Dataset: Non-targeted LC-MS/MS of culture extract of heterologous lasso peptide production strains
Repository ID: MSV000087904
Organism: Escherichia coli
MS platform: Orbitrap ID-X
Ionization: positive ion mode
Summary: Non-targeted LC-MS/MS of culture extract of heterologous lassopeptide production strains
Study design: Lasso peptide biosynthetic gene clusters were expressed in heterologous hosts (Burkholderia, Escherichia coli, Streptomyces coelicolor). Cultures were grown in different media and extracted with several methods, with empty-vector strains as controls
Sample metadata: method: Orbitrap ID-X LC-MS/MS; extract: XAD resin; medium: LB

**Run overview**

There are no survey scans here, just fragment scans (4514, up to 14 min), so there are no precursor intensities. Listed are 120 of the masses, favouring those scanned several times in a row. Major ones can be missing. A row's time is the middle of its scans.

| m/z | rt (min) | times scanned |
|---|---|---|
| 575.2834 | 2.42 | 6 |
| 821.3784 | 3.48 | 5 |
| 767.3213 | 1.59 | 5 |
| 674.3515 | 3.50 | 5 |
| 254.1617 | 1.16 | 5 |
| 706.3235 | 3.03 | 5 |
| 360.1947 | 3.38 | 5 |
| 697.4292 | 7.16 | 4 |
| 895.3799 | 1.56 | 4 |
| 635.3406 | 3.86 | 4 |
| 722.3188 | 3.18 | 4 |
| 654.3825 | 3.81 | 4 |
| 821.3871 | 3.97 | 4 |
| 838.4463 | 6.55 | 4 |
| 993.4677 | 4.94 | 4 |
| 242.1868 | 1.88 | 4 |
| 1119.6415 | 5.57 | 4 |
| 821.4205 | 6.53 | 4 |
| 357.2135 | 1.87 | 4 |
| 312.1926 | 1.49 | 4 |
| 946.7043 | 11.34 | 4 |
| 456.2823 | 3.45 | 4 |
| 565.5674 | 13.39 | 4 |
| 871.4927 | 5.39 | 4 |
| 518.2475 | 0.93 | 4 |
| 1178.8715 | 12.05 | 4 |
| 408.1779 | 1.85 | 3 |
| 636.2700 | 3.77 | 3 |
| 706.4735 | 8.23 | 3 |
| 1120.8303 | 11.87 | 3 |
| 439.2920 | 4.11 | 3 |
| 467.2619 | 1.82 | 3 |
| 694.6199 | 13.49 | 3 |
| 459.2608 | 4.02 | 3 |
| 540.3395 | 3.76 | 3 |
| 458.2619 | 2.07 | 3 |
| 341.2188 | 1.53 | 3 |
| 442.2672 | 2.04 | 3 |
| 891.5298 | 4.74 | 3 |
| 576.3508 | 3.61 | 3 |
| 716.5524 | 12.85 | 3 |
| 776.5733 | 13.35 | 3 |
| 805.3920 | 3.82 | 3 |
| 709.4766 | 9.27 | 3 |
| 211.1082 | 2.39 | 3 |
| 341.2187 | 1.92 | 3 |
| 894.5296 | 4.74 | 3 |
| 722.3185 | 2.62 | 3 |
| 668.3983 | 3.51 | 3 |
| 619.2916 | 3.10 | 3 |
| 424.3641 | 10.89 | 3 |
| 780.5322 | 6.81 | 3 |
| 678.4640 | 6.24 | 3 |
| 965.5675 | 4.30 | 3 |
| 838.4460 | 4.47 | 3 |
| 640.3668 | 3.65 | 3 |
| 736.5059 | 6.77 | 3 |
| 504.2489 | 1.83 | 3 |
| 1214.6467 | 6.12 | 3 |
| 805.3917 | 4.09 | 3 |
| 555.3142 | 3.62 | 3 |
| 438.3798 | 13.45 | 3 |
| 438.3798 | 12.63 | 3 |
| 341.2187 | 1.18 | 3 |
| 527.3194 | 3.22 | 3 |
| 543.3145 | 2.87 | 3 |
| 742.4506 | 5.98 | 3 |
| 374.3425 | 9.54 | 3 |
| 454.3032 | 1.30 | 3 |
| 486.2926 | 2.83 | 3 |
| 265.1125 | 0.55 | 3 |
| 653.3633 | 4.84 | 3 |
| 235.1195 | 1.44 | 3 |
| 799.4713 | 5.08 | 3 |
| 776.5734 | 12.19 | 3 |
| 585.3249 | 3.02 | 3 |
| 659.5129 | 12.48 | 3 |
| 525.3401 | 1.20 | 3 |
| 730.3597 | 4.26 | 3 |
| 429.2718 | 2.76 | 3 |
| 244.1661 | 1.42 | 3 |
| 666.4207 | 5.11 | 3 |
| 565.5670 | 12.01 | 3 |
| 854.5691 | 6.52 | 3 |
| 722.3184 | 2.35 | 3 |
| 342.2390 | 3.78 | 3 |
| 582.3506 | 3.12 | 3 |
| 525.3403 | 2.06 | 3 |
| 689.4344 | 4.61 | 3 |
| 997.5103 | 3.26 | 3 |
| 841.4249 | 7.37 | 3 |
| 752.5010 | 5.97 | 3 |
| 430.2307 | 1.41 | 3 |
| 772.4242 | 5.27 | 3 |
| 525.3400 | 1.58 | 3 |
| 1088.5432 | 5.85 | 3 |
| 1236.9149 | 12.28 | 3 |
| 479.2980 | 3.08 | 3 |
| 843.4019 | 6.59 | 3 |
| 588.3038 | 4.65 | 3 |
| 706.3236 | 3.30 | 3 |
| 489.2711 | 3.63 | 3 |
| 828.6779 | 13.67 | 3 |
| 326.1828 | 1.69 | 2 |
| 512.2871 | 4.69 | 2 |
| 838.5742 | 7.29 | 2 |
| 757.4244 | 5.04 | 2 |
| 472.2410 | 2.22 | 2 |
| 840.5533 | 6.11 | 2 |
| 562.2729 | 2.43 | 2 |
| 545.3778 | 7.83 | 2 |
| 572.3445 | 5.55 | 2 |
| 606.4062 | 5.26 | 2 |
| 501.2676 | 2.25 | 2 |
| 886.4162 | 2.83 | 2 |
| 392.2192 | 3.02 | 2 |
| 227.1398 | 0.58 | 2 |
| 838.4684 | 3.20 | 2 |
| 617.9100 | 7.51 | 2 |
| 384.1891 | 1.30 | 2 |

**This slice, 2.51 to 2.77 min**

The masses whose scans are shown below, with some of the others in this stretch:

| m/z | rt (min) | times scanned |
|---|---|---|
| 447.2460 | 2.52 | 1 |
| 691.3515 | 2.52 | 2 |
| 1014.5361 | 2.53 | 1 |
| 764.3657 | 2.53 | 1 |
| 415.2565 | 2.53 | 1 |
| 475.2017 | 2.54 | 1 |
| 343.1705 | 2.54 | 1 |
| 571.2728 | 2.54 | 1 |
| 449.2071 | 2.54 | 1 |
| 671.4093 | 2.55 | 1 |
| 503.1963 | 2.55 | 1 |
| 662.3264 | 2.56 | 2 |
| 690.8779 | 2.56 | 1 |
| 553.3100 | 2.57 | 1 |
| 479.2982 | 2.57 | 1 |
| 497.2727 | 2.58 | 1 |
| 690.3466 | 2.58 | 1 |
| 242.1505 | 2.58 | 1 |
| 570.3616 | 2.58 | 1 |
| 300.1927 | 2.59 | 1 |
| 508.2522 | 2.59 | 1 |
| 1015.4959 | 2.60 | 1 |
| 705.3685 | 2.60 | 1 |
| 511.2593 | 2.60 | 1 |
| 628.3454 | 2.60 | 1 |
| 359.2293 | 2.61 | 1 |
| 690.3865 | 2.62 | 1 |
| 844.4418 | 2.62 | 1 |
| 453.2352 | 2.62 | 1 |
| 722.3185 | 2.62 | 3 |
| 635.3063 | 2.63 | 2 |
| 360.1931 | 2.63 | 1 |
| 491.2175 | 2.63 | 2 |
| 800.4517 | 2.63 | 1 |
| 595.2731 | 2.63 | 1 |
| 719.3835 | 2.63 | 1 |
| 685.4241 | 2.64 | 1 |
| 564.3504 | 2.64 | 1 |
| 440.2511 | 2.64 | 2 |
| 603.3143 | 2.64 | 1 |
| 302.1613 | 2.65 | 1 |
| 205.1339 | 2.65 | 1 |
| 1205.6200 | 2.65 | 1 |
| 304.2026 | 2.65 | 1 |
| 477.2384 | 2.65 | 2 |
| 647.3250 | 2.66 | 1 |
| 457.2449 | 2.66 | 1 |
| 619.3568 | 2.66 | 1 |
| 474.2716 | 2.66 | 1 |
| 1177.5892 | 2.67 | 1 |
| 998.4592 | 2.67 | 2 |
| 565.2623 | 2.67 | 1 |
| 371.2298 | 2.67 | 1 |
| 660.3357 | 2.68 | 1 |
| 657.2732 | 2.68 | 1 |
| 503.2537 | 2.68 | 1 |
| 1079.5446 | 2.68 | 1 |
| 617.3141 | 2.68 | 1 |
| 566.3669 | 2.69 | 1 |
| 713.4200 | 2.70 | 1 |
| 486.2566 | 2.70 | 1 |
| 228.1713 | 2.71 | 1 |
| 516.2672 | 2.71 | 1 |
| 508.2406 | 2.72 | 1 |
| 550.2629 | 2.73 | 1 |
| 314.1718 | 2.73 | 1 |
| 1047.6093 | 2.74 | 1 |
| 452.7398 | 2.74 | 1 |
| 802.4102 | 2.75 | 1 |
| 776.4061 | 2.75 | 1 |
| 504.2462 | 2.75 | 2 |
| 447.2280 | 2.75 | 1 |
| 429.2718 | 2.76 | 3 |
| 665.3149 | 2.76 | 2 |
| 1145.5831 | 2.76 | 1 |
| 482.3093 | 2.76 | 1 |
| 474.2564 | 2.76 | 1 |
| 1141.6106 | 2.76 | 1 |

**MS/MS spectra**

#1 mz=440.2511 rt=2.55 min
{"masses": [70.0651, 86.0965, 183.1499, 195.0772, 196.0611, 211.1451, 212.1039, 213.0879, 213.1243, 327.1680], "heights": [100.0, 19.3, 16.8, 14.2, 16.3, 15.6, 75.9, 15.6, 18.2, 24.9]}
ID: Ion C20H34N5O6+, likely [M+H]+ of C20H33N5O6; structure open.
Ranked candidates for C20H33N5O6 [M+H]+:
- 0.13 CCC(C)C(N)C(=O)N1CCCC1C(=O)NC(CC(N)=O)C(=O)N1CCCC1C(=O)O (in silico)
- 0.87 none of these
Annotated peaks:
- 70.0651: C4H8N+
- 86.0965: C5H12N+
- 183.1499: C10H19N2O+
- 195.0772: C9H11N2O3+
- 211.1451: C11H19N2O2+
- 212.1039: C9H14N3O3+
- 213.0879: C9H13N2O4+
- 213.1243: C10H17N2O3+

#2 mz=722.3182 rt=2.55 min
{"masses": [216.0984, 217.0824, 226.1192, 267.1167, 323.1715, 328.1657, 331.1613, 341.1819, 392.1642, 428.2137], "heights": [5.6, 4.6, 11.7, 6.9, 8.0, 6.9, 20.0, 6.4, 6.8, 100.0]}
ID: Best ion formula, uncertain: C32H48N7O10S+.
Ranked candidates for C32H47N7O10S [M+H]+:
- 0.10 CS(=O)CCC(N)C(=O)NC(Cc1ccccc1)C(=O)N1CCCC1C(=O)N1CCCC1C(=O)NC(CCC(N)=O)C(=O)NC(CO)C(=O)O (in silico)
- 0.90 none of these
Annotated peaks:
- 226.1192: C10H16N3O3+

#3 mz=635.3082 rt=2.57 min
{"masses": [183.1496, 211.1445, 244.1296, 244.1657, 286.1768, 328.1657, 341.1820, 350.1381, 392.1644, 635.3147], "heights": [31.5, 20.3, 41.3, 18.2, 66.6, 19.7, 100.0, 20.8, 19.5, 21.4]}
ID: Best ion formula, uncertain: C29H43N6O10+. This scan alone may not settle the call.
Ranked candidates for C29H42N6O10 [M+H]+:
- 0.13 CC(C)C(NC(=O)C1CCCN1C(=O)C(CCC(=O)O)NC(=O)C(CCC(N)=O)NC(=O)C(N)Cc1ccc(O)cc1)C(=O)O (in silico)
- 0.87 none of these
Annotated peaks:
- 183.1496: C10H19N2O+
- 211.1445: C11H19N2O2+
- 244.1296: C10H18N3O4+
- 244.1657: C11H22N3O3+
- 286.1768: C13H24N3O4+
- 328.1657: C18H22N3O3+
- 350.1381: C21H20NO4+
- 392.1644: C13H24N6O8+•

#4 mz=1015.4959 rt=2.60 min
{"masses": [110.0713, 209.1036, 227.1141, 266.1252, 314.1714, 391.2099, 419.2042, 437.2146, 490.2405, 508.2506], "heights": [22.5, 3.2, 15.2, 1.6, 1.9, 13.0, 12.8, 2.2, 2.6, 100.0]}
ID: Ion C44H67N14O14+, likely [2M+H]+ of C22H33N7O7; structure open. This ion alone may not settle the call.
Annotated peaks:
- 110.0713: C5H8N3+
- 227.1141: C9H15N4O3+

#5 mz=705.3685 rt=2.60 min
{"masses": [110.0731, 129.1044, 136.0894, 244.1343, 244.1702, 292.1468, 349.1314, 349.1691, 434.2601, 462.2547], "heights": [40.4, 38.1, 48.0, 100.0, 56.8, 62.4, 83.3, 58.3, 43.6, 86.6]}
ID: Formula C40H45FN8O3 ([M+H]+), rings plus double bonds: 22. No structure assigned.
Annotated peaks:
- 292.1468: C15H19FN3O2+
- 349.1691: C25H21N2+

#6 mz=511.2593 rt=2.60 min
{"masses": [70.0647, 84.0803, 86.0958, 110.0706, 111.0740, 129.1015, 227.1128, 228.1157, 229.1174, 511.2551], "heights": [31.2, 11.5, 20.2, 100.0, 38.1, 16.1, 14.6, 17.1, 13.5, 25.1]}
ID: By mass alone: 86.0958 C5H12N+, 84.0803 C5H10N+, 70.0647 C4H8N+. Possible markers: 86.0958 (leucine or isoleucine immonium), 70.0647 (proline immonium). No confident formula. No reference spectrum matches.

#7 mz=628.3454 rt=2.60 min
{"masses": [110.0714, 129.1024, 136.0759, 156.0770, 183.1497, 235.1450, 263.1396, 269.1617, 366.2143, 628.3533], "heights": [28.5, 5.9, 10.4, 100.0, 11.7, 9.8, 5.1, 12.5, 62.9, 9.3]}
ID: Ion C31H46N7O7+, likely [M+H]+ of C31H45N7O7; structure open.
Annotated peaks:
- 110.0714: C5H8N3+
- 129.1024: C6H13N2O+
- 136.0759: C8H10NO+
- 156.0770: C6H10N3O2+
- 183.1497: C10H19N2O+
- 235.1450: C13H19N2O2+
- 263.1396: C14H19N2O3+
- 269.1617: C12H21N4O3+
- 366.2143: C17H28N5O4+
- 628.3533: C31H46N7O7+ (precursor)

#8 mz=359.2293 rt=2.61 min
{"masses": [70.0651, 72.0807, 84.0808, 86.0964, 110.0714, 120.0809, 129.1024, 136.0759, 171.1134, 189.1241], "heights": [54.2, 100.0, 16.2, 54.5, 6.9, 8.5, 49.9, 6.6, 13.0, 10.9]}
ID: Ion C16H31N4O5+, likely [M+H]+ of C16H30N4O5; structure open.
Ranked candidates for C16H30N4O5 [M+H]+:
- 0.15 CCC(C)C(N)C(=O)NCC(=O)NC(C(=O)NC(C)C(=O)O)C(C)C (in silico)
- 0.03 CC(C)CC(N)C(=O)NCC(=O)NC(C(=O)NC(C)C(=O)O)C(C)C (in silico)
- 0.82 none of these
Annotated peaks:
- 70.0651: C4H8N+
- 72.0807: C4H10N+
- 84.0808: C5H10N+
- 86.0964: C5H12N+
- 110.0714: C5H8N3+
- 120.0809: C8H10N+
- 129.1024: C6H13N2O+
- 136.0759: C8H10NO+
- 171.1134: C8H15N2O2+ (C8H16N2O3 lost)
- 189.1241: C8H17N2O3+ (C8H14N2O2 lost)

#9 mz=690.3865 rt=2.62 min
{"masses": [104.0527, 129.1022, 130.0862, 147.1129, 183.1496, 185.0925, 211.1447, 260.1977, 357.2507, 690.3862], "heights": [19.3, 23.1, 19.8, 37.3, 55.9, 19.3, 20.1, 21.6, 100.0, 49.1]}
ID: By mass alone: 147.1129 C6H15N2O2+, 130.0862 C6H12NO2+, 129.1022 C6H13N2O+. No confident formula. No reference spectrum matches.

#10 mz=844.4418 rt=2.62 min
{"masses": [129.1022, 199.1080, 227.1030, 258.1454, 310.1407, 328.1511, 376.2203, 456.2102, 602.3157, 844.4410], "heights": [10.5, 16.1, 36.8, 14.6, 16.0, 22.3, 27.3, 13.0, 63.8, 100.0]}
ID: Best ion formula, uncertain: C36H62N9O14+.
Annotated peaks:
- 129.1022: C6H13N2O+
- 199.1080: C9H15N2O3+
- 227.1030: C10H15N2O4+
- 844.4410: C36H62N9O14+ (precursor)

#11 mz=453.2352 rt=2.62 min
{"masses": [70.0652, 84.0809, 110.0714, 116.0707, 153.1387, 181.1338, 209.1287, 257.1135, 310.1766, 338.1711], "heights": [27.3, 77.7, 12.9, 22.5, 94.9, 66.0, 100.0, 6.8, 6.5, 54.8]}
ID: Ion C21H33N4O7+, likely [M+H]+ of C21H32N4O7; structure open.
Annotated peaks:
- 70.0652: C4H8N+
- 84.0809: C5H10N+
- 110.0714: C5H8N3+
- 116.0707: C5H10NO2+
- 153.1387: C9H17N2+
- 181.1338: C10H17N2O+
- 209.1287: C11H17N2O2+
- 257.1135: C11H17N2O5+ (C10H16N2O2 lost)
- 310.1766: C15H24N3O4+ (C6H9NO3 lost)
- 338.1711: C16H24N3O5+ (C5H9NO2 lost)

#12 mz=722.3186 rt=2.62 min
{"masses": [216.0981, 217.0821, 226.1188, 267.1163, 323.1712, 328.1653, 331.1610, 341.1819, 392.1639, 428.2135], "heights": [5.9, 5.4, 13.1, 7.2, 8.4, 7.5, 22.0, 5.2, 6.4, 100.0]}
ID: Best ion formula, uncertain: C32H48N7O10S+.
Ranked candidates for C32H47N7O10S [M+H]+:
- 0.10 CS(=O)CCC(N)C(=O)NC(Cc1ccccc1)C(=O)N1CCCC1C(=O)N1CCCC1C(=O)NC(CCC(N)=O)C(=O)NC(CO)C(=O)O (in silico)
- 0.90 none of these
Annotated peaks:
- 216.0981: C8H14N3O4+
- 217.0821: C8H13N2O5+
- 226.1188: C10H16N3O3+

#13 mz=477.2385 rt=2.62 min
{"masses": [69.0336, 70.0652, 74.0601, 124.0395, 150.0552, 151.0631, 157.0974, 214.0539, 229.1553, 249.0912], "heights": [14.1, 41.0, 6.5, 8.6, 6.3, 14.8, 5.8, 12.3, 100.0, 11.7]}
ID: The ion is C20H37N4O7S+. Class: Polypeptides.
Annotated peaks:
- 69.0336: C4H5O+
- 70.0652: C4H8N+
- 74.0601: C3H8NO+
- 124.0395: C6H6NO2+
- 150.0552: C8H8NO2+
- 151.0631: C8H9NO2+•
- 157.0974: C7H13N2O2+
- 214.0539: C9H12NO3S+
- 229.1553: C11H21N2O3+

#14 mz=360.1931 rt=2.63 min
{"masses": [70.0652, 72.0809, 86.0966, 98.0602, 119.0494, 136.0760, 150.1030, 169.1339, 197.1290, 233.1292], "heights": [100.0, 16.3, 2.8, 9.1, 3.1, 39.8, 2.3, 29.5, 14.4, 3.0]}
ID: The ion is C19H26N3O4+. May be an in-source fragment.
Annotated peaks:
- 70.0652: C4H8N+
- 72.0809: C4H10N+
- 98.0602: C5H8NO+
- 136.0760: C8H10NO+
- 169.1339: C9H17N2O+ (C10H9NO3 lost)
- 197.1290: C10H17N2O2+ (C9H9NO2 lost)

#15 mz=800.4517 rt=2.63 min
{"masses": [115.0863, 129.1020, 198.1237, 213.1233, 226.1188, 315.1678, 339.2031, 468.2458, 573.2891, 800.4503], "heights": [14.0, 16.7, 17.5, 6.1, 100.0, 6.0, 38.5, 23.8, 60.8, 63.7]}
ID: Best ion formula, uncertain: C35H62N9O12+.
Ranked candidates for C35H61N9O12 [M+H]+:
- 0.13 CCC(C)C(NC(=O)C(CCC(N)=O)NC(=O)C1CCCN1)C(=O)NC(C(=O)NC(CC(C)C)C(=O)NC(C(=O)NC(CCC(N)=O)C(=O)O)C(C)O)C(C)O
- 0.06 CC(C)CC(NC(=O)C(CCC(N)=O)NC(=O)C1CCCN1C(=O)C(N)CO)C(=O)NC(C)C(=O)NC(C(=O)NC(CC(C)C)C(=O)NC(C)C(=O)O)C(C)O
- 0.81 none of these
Annotated peaks:
- 115.0863: C5H11N2O+
- 129.1020: C6H13N2O+
- 198.1237: C9H16N3O2+
- 213.1233: C10H17N2O3+
- 226.1188: C10H16N3O3+
- 800.4503: C35H62N9O12+ (precursor)

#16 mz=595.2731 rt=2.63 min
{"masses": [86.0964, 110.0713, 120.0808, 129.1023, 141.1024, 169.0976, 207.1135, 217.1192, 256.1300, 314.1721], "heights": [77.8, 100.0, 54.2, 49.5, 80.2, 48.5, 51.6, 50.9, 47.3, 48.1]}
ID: Best ion formula, uncertain: C26H39N6O10+. This ion alone may not settle the call.
Annotated peaks:
- 86.0964: C5H12N+
- 110.0713: C5H8N3+
- 120.0808: C8H10N+
- 129.1023: C6H13N2O+
- 141.1024: C7H13N2O+
- 169.0976: C8H13N2O2+
- 207.1135: C11H15N2O2+
- 256.1300: C11H18N3O4+
- 314.1721: C14H24N3O5+

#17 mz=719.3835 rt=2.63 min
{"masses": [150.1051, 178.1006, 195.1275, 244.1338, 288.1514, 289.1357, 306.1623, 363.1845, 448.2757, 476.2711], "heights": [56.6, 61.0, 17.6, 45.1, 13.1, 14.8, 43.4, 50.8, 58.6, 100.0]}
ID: C41H48FN8O3+ fits the precursor's mass; [M+H]+ of C41H47FN8O3. Structure not assigned.
Annotated peaks:
- 288.1514: C16H19FN3O+
- 289.1357: C16H18FN2O2+
- 306.1623: C16H21FN3O2+

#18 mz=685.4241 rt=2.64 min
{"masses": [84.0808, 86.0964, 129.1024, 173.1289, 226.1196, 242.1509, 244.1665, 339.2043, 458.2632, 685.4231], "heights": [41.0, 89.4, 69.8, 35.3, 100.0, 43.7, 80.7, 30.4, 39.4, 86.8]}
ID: Best ion formula, uncertain: C31H57N8O9+. This scan alone may not settle the call.
Annotated peaks:
- 84.0808: C5H10N+
- 86.0964: C5H12N+
- 129.1024: C6H13N2O+
- 173.1289: C8H17N2O2+
- 226.1196: C10H16N3O3+
- 242.1509: C11H20N3O3+
- 244.1665: C11H22N3O3+
- 685.4231: C31H57N8O9+ (precursor)

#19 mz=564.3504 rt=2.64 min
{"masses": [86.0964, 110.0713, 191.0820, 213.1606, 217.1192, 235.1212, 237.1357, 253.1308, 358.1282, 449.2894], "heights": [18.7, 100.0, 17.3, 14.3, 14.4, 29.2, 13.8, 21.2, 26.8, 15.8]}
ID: Ion C27H46N7O6+, likely [M+H]+ of C27H45N7O6; structure open.
Annotated peaks:
- 86.0964: C5H12N+
- 110.0713: C5H8N3+
- 191.0820: C10H11N2O2+
- 213.1606: C11H21N2O2+
- 235.1212: C13H17NO3+•
- 237.1357: C11H17N4O2+

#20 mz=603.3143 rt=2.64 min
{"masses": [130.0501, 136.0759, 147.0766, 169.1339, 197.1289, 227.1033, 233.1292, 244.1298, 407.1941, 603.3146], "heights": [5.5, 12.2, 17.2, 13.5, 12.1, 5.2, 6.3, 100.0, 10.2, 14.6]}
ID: [M+H]+ of C29H42N6O8; probably CC(C)C(N)C(=O)N1CCCC1C(=O)NC(Cc1ccc(O)cc1)C(=O)N1CCCC1C(=O)NC(CCC(N)=O)C(=O)O or a near isomer. Class: Polypeptides.
Annotated peaks:
- 130.0501: C5H8NO3+
- 136.0759: C8H10NO+
- 147.0766: C5H11N2O3+
- 169.1339: C9H17N2O+
- 197.1289: C10H17N2O2+
- 233.1292: C13H17N2O2+
- 244.1298: C10H18N3O4+
- 603.3146: C29H43N6O8+ (precursor)

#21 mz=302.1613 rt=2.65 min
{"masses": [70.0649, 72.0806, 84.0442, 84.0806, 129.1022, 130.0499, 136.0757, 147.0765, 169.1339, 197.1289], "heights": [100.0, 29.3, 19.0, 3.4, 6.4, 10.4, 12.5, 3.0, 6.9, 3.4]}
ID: Best ion formula, uncertain: C15H20N5O2+. This ion alone may not settle the call.
Annotated peaks:
- 70.0649: C4H8N+
- 72.0806: C4H10N+
- 84.0442: C4H6NO+
- 129.1022: C6H13N2O+ (C9H7N3O lost)
- 136.0757: C8H10NO+ (C7H10N4O lost)
- 169.1339: C9H17N2O+ (C6H3N3O lost)

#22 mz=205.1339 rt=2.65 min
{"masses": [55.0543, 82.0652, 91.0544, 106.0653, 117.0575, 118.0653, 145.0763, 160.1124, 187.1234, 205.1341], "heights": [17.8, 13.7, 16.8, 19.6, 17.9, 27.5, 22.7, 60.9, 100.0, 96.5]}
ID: Ion C12H17N2O+, likely [M+H]+ of C12H16N2O; structure open.
Ranked candidates for C12H16N2O [M+H]+:
- 0.35 phenyl(4,5,6,7-tetrahydro-1H-1,3-diazepin-2-yl)methanol, OC(C1=NCCCCN1)c1ccccc1
- 0.04 1-hydroxy-4,4-dimethyl-3-phenylpyrrolidin-2-imine, CC1(C)CN(O)C(=N)C1c1ccccc1
- 0.03 N=C(C(O)c1ccccc1)N1CCCC1 (in silico)
- 0.58 none of these
Annotated peaks:
- 55.0543: C4H7+ (C8H10N2O lost)
- 82.0652: C5H8N+ (C7H9NO lost)
- 91.0544: C7H7+ (C5H10N2O lost)
- 106.0653: C7H8N+ (C5H9NO lost)
- 117.0575: C8H7N+•
- 118.0653: C8H8N+ (C4H9NO lost)
- 145.0763: C9H9N2+ (C3H8O lost)
- 160.1124: C11H14N+ (CH3NO lost)
- 187.1234: C12H15N2+ (H2O lost)
- 205.1341: C12H17N2O+ (precursor)

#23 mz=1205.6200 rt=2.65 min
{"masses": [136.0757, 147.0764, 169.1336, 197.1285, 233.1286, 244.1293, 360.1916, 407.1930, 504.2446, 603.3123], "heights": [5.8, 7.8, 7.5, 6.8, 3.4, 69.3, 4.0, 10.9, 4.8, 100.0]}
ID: Appears at about the same time as scan 20, and together they fit one molecule, C29H42N6O8, as [M+H]+ there and [2M+H]+ here. So this ion is probably C58H85N12O16+.

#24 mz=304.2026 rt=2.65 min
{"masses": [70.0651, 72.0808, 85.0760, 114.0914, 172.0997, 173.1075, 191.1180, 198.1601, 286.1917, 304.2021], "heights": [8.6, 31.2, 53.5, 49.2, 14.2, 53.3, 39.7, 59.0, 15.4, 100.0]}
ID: Ion C17H26N3O2+, likely [M+H]+ of C17H25N3O2; structure open.
Annotated peaks:
- 70.0651: C4H8N+
- 72.0808: C4H10N+
- 85.0760: C4H9N2+
- 114.0914: C6H12NO+ (C11H14N2O lost)
- 172.0997: C11H12N2+•
- 173.1075: C11H13N2+ (C6H13NO2 lost)
- 191.1180: C11H15N2O+ (C6H11NO lost)
- 198.1601: C10H20N3O+ (C7H6O lost)
- 286.1917: C17H24N3O+ (H2O lost)
- 304.2021: C17H26N3O2+ (precursor)

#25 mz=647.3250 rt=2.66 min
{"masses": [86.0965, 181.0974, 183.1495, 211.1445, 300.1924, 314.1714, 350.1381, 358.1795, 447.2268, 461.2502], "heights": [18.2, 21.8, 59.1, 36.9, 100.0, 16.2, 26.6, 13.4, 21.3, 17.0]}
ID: Ion C27H47N6O12+, likely [M+H]+ of C27H46N6O12; structure open. This scan alone may not settle the call.
Annotated peaks:
- 86.0965: C5H12N+
- 181.0974: C9H13N2O2+
- 183.1495: C10H19N2O+
- 211.1445: C11H19N2O2+
- 300.1924: C14H26N3O4+
- 314.1714: C14H24N3O5+
- 350.1381: C21H20NO4+
- 447.2268: C24H33NO7+•
- 461.2502: C21H37N2O9+ (C6H10N4O3 lost)

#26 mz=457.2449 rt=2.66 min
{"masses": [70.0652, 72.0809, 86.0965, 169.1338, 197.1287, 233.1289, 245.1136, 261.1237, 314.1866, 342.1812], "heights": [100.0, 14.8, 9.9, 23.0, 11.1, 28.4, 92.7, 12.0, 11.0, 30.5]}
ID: Ion C24H33N4O5+, likely [M+H]+ of C24H32N4O5; structure open.
Ranked candidates for C24H32N4O5 [M+H]+:
- 0.20 Mabetailiamide, CC(C)C1NC(=O)C2CCCN2C(=O)C(Cc2ccc(O)cc2)NC(=O)C2CCCN2C1=O
- 0.80 none of these
Annotated peaks:
- 70.0652: C4H8N+
- 72.0809: C4H10N+
- 86.0965: C5H12N+
- 169.1338: C9H17N2O+
- 197.1287: C10H17N2O2+
- 233.1289: C13H17N2O2+
- 245.1136: C10H17N2O5+
- 261.1237: C14H17N2O3+ (C10H16N2O2 lost)
- 314.1866: C18H24N3O2+ (C6H9NO3 lost)
- 342.1812: C19H24N3O3+ (C5H9NO2 lost)

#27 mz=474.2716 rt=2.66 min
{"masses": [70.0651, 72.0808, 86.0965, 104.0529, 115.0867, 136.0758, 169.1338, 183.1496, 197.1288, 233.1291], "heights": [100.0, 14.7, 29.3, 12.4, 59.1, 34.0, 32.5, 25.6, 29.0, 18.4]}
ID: Appears at about the same time as scan 26, and together they fit one molecule, C24H32N4O5, as [M+H]+ there and [M+NH4]+ here. That would make the ion C24H36N5O5+.
Ranked candidates for C24H35N5O5 [M+H]+:
- 0.06 CC(C)C(N)C(=O)N1CCCC1C(=O)NC(Cc1ccc(O)cc1)C(=O)N1CCCC1C(N)=O (in silico)
- 0.04 CC(C)C(NC(=O)C1CCCN1C(=O)C(N)Cc1ccc(O)cc1)C(=O)N1CCCC1C(N)=O
- 0.90 none of these
Annotated peaks:
- 70.0651: C4H8N+
- 72.0808: C4H10N+
- 86.0965: C5H12N+
- 115.0867: C5H11N2O+
- 136.0758: C8H10NO+
- 169.1338: C9H17N2O+
- 183.1496: C10H19N2O+
- 197.1288: C10H17N2O2+
- 233.1291: C13H17N2O2+

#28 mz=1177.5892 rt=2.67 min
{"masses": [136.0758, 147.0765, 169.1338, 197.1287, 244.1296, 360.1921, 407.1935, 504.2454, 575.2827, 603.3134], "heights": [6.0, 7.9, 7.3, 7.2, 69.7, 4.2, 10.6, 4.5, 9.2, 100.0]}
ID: By mass alone: 169.1338 C9H17N2O+, 147.0765 C5H11N2O3+, 136.0758 C8H10NO+. No confident formula. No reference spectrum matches.

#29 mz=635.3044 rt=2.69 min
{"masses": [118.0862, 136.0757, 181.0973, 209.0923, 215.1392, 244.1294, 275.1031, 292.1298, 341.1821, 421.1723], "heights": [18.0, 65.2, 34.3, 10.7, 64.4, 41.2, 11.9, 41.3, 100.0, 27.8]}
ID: Ion C29H43N6O10+, likely [M+H]+ of C29H42N6O10; structure open.
Ranked candidates for C29H42N6O10 [M+H]+:
- 0.23 CC(C)C(NC(=O)C1CCCN1C(=O)C(CCC(=O)O)NC(=O)C(CCC(N)=O)NC(=O)C(N)Cc1ccc(O)cc1)C(=O)O (in silico)
- 0.77 none of these
Annotated peaks:
- 118.0862: C5H12NO2+
- 136.0757: C8H10NO+
- 181.0973: C9H13N2O2+
- 209.0923: C10H13N2O3+
- 215.1392: C10H19N2O3+
- 244.1294: C10H18N3O4+
- 292.1298: C14H18N3O4+
- 421.1723: C19H25N4O7+

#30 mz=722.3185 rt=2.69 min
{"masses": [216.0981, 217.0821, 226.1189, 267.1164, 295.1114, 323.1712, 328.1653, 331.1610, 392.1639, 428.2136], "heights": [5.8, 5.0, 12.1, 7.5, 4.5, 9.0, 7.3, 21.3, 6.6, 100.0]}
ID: Best ion formula, uncertain: C32H48N7O10S+.
Ranked candidates for C32H47N7O10S [M+H]+:
- 0.10 CS(=O)CCC(N)C(=O)NC(Cc1ccccc1)C(=O)N1CCCC1C(=O)N1CCCC1C(=O)NC(CCC(N)=O)C(=O)NC(CO)C(=O)O (in silico)
- 0.90 none of these
Annotated peaks:
- 216.0981: C8H14N3O4+
- 217.0821: C8H13N2O5+
- 226.1189: C10H16N3O3+

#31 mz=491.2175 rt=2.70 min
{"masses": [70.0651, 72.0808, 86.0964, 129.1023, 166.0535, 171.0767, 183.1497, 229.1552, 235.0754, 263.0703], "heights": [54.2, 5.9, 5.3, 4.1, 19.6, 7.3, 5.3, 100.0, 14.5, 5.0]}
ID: The ion is C20H35N4O8S+.
Annotated peaks:
- 70.0651: C4H8N+
- 72.0808: C4H10N+
- 86.0964: C5H12N+
- 129.1023: C6H13N2O+
- 166.0535: C5H12NO3S+
- 171.0767: C7H11N2O3+
- 183.1497: C10H19N2O+
- 229.1552: C11H21N2O3+

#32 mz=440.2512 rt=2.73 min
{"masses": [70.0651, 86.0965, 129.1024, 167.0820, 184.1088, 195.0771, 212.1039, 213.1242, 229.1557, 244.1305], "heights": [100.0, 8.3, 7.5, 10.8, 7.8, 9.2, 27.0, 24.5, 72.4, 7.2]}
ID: Ion C20H34N5O6+, likely [M+H]+ of C20H33N5O6; structure open.
Annotated peaks:
- 70.0651: C4H8N+
- 86.0965: C5H12N+
- 129.1024: C6H13N2O+
- 167.0820: C8H11N2O2+
- 184.1088: C8H14N3O2+
- 195.0771: C9H11N2O3+
- 212.1039: C9H14N3O3+
- 213.1242: C10H17N2O3+
- 229.1557: C11H21N2O3+

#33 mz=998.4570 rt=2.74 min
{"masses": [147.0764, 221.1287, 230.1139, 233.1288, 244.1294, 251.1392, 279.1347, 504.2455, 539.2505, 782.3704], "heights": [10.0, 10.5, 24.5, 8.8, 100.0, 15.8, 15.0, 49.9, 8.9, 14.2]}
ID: Ion C40H72N9O16S2+, likely [2M+NH4]+ of C20H34N4O8S; structure open. This ion alone may not settle the call.
Annotated peaks:
- 147.0764: C5H11N2O3+

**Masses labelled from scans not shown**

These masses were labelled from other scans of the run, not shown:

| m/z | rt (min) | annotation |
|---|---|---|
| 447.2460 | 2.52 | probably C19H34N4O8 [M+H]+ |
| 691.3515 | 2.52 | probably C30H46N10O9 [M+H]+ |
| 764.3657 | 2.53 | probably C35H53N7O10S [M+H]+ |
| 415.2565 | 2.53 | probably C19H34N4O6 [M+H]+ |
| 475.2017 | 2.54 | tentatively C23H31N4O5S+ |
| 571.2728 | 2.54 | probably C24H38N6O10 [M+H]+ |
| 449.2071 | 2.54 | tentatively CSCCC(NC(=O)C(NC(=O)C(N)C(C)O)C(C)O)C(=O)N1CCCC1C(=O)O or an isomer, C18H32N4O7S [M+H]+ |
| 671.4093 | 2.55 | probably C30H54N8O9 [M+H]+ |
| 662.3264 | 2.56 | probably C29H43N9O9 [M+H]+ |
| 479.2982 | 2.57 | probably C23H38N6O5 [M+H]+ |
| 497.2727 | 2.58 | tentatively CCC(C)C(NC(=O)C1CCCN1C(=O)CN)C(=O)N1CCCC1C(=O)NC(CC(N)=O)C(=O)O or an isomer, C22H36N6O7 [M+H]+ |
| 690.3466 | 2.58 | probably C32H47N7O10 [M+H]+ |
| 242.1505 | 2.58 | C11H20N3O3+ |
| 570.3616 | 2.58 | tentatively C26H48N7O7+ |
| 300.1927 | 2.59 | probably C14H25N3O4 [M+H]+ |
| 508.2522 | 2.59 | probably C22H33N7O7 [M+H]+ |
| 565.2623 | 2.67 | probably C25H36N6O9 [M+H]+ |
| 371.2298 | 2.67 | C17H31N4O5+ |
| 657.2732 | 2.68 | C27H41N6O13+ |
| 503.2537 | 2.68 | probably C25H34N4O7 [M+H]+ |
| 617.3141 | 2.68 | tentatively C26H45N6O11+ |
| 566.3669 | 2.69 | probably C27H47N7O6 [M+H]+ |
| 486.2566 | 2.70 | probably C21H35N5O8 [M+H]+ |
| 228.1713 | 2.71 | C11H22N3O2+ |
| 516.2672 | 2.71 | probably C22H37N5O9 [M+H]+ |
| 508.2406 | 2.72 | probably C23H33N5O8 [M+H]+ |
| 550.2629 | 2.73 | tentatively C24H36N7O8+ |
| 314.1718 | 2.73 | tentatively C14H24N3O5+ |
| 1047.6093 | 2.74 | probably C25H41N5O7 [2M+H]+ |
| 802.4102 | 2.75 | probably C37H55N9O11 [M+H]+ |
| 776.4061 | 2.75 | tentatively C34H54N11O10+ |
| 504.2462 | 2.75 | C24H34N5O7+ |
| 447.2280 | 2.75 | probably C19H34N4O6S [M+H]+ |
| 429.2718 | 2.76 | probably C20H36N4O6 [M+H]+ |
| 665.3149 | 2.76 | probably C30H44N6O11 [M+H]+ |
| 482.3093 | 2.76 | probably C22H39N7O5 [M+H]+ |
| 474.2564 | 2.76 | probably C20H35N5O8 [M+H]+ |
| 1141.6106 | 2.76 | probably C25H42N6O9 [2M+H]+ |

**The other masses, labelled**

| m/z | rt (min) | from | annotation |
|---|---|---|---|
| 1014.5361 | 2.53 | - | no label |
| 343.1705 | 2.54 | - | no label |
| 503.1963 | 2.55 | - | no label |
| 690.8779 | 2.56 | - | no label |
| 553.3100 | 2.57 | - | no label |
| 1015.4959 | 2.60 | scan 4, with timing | probably [2M+H]+ of the molecule that gives 508.2522 (C22H33N7O7) |
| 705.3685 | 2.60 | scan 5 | probably C40H45FN8O3 [M+H]+ |
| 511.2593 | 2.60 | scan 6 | no label |
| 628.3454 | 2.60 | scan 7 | probably C31H45N7O7 [M+H]+ |
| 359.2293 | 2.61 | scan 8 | probably C16H30N4O5 [M+H]+ |
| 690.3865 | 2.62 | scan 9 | no label |
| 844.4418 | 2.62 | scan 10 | tentatively C36H62N9O14+ |
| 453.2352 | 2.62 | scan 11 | probably C21H32N4O7 [M+H]+ |
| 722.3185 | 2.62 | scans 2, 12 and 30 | tentatively C32H48N7O10S+ |
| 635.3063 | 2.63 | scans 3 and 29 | probably C29H42N6O10 [M+H]+ |
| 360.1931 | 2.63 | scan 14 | C19H26N3O4+ |
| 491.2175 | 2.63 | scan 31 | C20H35N4O8S+ |
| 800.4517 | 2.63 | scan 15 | tentatively C35H62N9O12+ |
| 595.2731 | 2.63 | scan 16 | tentatively C26H39N6O10+ |
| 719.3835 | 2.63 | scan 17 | probably C41H47FN8O3 [M+H]+ |
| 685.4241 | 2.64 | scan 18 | tentatively C31H57N8O9+ |
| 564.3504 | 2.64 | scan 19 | probably C27H45N7O6 [M+H]+ |
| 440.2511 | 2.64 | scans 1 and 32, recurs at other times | probably C20H33N5O6 [M+H]+ (perhaps background, or a peak's tail) |
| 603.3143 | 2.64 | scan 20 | likely CC(C)C(N)C(=O)N1CCCC1C(=O)NC(Cc1ccc(O)cc1)C(=O)N1CCCC1C(=O)NC(CCC(N)=O)C(=O)O or an isomer, C29H42N6O8 [M+H]+ |
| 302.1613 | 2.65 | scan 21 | tentatively C15H20N5O2+ |
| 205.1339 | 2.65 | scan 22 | probably C12H16N2O [M+H]+ |
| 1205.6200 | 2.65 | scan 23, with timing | probably [2M+H]+ of the molecule that gives 603.3143 (C29H42N6O8) |
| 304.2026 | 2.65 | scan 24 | probably C17H25N3O2 [M+H]+ |
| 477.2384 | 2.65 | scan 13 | C20H37N4O7S+ |
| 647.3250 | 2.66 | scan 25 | probably C27H46N6O12 [M+H]+ |
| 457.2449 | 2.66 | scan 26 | probably C24H32N4O5 [M+H]+ |
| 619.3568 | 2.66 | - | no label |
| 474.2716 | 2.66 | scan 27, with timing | probably [M+NH4]+ of the molecule that gives 457.2449 (C24H32N4O5) |
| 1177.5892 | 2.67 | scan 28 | no label |
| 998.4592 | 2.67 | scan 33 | probably C20H34N4O8S [2M+NH4]+ |
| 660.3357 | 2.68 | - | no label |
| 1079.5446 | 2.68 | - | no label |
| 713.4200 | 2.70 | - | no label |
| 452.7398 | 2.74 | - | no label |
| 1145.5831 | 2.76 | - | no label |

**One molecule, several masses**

- At 2.59 min, 2 masses probably come from one molecule, C22H33N7O7: 508.2522 [M+H]+ and 1015.4959 [2M+H]+.
- At 2.64 min, 2 masses probably come from one molecule, likely CC(C)C(N)C(=O)N1CCCC1C(=O)NC(Cc1ccc(O)cc1)C(=O)N1CCCC1C(=O)NC(CCC(N)=O)C(=O)O or an isomer (C29H42N6O8): 603.3143 [M+H]+ and 1205.6200 [2M+H]+.
- At 2.66 min, 2 masses probably come from one molecule, C24H32N4O5: 457.2449 [M+H]+ and 474.2716 [M+NH4]+.